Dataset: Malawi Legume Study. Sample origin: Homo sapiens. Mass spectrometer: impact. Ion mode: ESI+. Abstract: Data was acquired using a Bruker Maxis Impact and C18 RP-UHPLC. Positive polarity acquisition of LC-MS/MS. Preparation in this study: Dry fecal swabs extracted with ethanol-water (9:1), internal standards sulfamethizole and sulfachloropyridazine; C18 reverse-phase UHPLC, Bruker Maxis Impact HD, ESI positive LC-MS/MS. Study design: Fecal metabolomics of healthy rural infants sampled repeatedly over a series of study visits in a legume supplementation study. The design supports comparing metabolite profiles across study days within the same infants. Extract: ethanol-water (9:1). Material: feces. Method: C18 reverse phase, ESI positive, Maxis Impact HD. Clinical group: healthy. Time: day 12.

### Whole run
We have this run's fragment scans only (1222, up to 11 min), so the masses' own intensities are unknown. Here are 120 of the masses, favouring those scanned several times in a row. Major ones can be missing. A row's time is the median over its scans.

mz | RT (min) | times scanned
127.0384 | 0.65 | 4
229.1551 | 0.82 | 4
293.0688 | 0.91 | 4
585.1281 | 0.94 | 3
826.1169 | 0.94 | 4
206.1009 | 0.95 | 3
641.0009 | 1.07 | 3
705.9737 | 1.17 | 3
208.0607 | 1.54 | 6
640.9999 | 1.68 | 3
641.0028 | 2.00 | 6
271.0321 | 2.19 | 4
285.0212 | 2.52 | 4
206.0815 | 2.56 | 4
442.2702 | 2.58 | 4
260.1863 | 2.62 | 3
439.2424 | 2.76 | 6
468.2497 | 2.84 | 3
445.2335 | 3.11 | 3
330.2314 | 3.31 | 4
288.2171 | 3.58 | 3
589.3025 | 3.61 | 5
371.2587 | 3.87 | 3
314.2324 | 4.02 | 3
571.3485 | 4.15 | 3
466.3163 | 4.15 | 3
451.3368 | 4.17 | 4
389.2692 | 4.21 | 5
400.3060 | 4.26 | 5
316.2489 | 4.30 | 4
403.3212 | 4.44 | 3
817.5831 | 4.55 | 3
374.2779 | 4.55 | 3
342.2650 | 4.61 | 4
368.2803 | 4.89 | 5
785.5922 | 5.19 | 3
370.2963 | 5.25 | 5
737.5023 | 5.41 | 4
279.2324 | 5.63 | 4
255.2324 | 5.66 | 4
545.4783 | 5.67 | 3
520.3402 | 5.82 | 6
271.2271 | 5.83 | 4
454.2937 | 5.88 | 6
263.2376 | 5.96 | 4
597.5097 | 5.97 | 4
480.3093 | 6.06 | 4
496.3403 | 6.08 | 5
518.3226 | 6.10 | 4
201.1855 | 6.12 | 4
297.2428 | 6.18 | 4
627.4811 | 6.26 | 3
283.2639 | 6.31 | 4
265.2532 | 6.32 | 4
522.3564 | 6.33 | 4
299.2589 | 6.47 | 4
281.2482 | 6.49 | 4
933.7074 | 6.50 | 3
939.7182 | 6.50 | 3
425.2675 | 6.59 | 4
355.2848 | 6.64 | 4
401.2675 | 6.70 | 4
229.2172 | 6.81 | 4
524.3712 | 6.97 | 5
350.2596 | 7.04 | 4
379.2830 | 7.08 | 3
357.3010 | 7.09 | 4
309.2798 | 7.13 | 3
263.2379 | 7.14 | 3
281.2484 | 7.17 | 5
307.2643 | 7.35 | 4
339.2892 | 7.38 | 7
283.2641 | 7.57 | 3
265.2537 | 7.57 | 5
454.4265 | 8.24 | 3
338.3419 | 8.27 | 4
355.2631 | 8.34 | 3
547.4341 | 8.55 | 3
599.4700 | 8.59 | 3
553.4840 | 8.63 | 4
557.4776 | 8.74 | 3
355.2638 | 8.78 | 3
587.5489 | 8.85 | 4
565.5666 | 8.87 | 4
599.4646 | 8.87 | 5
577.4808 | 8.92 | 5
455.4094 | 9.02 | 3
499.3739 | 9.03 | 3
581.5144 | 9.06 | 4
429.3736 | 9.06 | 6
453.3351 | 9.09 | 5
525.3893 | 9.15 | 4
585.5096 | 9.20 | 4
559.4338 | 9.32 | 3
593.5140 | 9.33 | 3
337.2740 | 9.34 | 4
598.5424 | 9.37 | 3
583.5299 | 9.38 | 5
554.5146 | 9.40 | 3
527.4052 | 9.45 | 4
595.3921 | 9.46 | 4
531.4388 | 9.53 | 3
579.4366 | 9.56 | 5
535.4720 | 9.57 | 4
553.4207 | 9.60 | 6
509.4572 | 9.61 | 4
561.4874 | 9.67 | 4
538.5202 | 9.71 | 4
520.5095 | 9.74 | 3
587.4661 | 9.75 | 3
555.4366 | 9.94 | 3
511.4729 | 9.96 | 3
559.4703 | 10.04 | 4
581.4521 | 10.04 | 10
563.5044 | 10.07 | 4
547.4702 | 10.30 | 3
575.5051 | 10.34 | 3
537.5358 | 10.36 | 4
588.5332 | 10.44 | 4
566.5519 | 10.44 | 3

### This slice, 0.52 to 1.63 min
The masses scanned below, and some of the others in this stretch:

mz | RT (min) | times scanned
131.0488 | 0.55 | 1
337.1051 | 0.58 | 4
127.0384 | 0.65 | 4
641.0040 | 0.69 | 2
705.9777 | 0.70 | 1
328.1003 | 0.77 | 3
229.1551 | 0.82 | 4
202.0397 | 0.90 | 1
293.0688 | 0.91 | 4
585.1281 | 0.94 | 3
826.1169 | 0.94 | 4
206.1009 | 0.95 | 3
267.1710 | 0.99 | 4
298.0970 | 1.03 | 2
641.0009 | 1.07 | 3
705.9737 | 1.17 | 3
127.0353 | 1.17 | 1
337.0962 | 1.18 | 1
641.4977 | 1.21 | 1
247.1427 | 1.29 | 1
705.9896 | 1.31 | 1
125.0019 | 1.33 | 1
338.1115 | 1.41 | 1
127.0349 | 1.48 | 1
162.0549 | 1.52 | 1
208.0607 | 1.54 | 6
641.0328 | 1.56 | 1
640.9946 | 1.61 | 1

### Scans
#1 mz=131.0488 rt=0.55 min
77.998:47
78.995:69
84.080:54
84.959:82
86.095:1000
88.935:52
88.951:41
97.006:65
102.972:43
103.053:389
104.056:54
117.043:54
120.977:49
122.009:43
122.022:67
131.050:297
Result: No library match. No formula scored well. Neutral losses: CO to 103.053. By mass alone: 103.053 C8H7+.

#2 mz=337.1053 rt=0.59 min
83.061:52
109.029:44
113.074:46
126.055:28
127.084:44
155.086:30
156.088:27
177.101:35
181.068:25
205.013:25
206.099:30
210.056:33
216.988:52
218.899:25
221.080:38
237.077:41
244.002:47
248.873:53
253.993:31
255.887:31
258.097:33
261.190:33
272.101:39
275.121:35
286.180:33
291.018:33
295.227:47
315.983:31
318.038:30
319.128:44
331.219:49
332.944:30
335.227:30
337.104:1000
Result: Ion formula probably C18H18NaO5+. Another ion of the same compound would help confirm this.

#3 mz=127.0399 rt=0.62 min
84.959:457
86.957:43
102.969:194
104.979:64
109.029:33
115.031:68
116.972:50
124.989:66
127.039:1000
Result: Reads as inorganic or metal-containing ion. Confidence 0.80.

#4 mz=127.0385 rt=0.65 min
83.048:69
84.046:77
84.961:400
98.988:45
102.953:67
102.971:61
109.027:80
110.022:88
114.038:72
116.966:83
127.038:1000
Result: Ion formula probably C6H7O3+. A better scan would help confirm this.

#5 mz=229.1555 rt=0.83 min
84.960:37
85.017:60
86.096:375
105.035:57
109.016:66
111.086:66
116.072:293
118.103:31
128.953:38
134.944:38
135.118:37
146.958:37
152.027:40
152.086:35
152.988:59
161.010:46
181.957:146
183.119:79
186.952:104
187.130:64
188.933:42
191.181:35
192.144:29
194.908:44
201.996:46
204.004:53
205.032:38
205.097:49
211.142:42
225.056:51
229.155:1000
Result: Ion formula probably C11H21N2O3+.

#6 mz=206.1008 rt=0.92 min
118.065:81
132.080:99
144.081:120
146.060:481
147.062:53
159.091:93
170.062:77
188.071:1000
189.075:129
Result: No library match. No formula scored well. By mass alone: 144.081 C10H10N+, 132.080 C9H10N+, 118.065 C8H8N+.

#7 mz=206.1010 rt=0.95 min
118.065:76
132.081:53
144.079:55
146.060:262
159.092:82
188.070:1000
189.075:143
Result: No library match. No formula scored well. By mass alone: 132.081 C9H10N+, 118.065 C8H8N+.

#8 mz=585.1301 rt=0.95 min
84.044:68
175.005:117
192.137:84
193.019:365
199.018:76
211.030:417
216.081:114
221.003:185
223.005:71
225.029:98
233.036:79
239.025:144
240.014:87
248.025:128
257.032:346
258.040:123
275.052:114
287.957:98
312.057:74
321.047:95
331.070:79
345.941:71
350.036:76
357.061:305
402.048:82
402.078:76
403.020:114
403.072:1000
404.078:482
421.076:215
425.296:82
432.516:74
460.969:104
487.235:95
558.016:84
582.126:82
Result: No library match. No formula scored well. By mass alone: 84.044 C4H6NO+.

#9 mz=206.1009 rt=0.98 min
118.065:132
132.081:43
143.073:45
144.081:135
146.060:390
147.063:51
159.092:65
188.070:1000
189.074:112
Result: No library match. No formula scored well. By mass alone: 144.081 C10H10N+, 118.065 C8H8N+.

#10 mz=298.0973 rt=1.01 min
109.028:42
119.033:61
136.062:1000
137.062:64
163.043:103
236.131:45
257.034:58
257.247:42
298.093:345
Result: Tentatively 5'-methylthioadenosine, CSCC1OC(n2cnc3c(N)ncnc32)C(O)C1O (C11H15N5O3S, [M+H]+). A better scan would help confirm this. Confidence 0.52.
Annotated peaks: 109.028 C6H5O2+; 136.062 C5H6N5+; 137.062 C5H13O2S+; 163.043 C6H11O3S+; 298.093 C11H16N5O3S+ precursor
Possible structures for C11H15N5O3S [M+H]+ (probability): 5'-methylthioadenosine, CSCC1OC(n2cnc3c(N)ncnc32)C(O)C1O (0.52); CSC1C(O)C(CO)OC1n1cnc2c(N)ncnc21 (0.11); CC1(n2cnc3c(N)ncnc32)OC(CO)C(O)C1S (0.04); none of these (0.33)

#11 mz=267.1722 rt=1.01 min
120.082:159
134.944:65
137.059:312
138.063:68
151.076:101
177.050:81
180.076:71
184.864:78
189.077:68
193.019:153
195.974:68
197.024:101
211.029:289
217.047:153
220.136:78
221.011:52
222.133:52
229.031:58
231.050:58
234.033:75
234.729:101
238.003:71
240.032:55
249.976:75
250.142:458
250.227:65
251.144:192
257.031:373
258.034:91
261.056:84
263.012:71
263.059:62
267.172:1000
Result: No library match. No formula scored well. By mass alone: 151.076 C9H11O2+, 120.082 C8H10N+. Possible markers: 120.082 (phenylalanine immonium).

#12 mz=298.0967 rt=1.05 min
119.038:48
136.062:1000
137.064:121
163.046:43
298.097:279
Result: Tentatively 5'-methylthioadenosine, CSCC1OC(n2cnc3c(N)ncnc32)C(O)C1O or a related isomer (C11H15N5O3S, [M+H]+). A better scan would help confirm this. Confidence 0.59.
Annotated peaks: 136.062 C5H6N5+; 298.097 C11H16N5O3S+ precursor
Possible structures for C11H15N5O3S [M+H]+ (probability): 5'-methylthioadenosine, CSCC1OC(n2cnc3c(N)ncnc32)C(O)C1O (0.21); none of these (0.79)

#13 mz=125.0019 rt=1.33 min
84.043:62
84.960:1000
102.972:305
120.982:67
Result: Reads as inorganic or metal-containing ion. Confidence 0.80.

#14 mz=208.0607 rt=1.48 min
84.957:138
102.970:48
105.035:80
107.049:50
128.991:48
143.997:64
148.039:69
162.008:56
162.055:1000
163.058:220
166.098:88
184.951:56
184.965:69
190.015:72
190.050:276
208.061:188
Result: Likely formula C10H9NO4 ([M+H]+, ion C10H10NO4+). Confidence 0.86.
Annotated peaks: 107.049 C7H7O+; 148.039 C8H6NO2+ loss of C2H4O2; 162.055 C9H8NO2+ loss of CH2O2; 190.050 C10H8NO3+ loss of H2O; 208.061 C10H10NO4+ precursor

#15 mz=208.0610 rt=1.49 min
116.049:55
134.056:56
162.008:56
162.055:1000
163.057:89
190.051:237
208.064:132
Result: Likely formula C10H9NO4 ([M+H]+, ion C10H10NO4+). A better scan would help confirm this. Confidence 0.88.
Annotated peaks: 116.049 C8H6N+ loss of C2H4O4; 162.055 C9H8NO2+ loss of CH2O2

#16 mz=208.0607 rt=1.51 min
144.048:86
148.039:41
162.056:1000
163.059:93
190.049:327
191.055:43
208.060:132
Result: Likely formula C10H9NO4 ([M+H]+, ion C10H10NO4+). A better scan would help confirm this. Confidence 0.92.
Annotated peaks: 148.039 C8H6NO2+ loss of C2H4O2; 162.056 C9H8NO2+ loss of CH2O2; 190.049 C10H8NO3+ loss of H2O; 208.060 C10H10NO4+ precursor

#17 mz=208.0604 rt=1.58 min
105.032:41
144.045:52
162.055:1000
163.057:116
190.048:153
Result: Likely formula C10H9NO4 ([M+H]+, ion C10H10NO4+). A better scan would help confirm this. Confidence 0.91.
Annotated peaks: 144.045 C9H6NO+ loss of CH2O2 + H2O; 162.055 C9H8NO2+ loss of CH2O2
Possible structures for C10H9NO4 [M+H]+ (probability): 2-(6-hydroxy-2-oxo-1,3-dihydroindol-3-yl)acetic acid, O=C(O)CC1C(=O)Nc2cc(O)ccc21 (0.07); 2-(7-hydroxy-2-oxo-1,3-dihydroindol-3-yl)acetic acid, O=C(O)CC1C(=O)Nc2c(O)cccc21 (0.06); 2-(5-hydroxy-2-oxo-1,3-dihydroindol-3-yl)acetic acid, O=C(O)CC1C(=O)Nc2ccc(O)cc21 (in silico) (0.04); none of these (0.83)

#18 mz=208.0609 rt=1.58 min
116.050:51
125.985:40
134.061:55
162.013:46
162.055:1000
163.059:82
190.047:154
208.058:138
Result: Likely formula C10H9NO4 ([M+H]+, ion C10H10NO4+). A better scan would help confirm this. Confidence 0.92.
Annotated peaks: 116.050 C8H6N+ loss of C2H4O4; 162.055 C9H8NO2+ loss of CH2O2; 208.058 C10H10NO4+ precursor

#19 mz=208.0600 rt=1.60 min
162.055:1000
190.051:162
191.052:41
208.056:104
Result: Likely formula C10H9NO4 ([M+H]+, ion C10H10NO4+). A better scan would help confirm this. Confidence 0.92.
Annotated peaks: 162.055 C9H8NO2+ loss of CH2O2; 190.051 C10H8NO3+ loss of H2O

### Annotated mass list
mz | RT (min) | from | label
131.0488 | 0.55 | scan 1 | unknown
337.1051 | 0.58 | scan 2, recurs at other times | tentatively C18H18NaO5+ (perhaps background, or a peak's tail)
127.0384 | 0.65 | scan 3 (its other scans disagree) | probably an inorganic or metal-containing ion
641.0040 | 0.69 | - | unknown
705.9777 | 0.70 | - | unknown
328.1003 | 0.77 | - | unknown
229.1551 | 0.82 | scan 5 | tentatively C11H21N2O3+
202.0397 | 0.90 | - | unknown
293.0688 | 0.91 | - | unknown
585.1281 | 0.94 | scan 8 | unknown
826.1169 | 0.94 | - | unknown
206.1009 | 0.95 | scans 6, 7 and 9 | unknown
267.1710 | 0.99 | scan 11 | unknown
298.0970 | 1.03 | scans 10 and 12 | tentatively 5'-methylthioadenosine, C11H15N5O3S [M+H]+
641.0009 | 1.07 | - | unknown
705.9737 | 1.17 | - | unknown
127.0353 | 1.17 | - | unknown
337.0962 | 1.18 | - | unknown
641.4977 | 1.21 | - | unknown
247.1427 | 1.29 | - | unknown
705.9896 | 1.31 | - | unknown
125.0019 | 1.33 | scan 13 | probably an inorganic or metal-containing ion
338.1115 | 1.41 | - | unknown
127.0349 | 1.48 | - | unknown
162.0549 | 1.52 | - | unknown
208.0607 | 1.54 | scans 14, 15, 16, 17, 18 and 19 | probably C10H9NO4 [M+H]+
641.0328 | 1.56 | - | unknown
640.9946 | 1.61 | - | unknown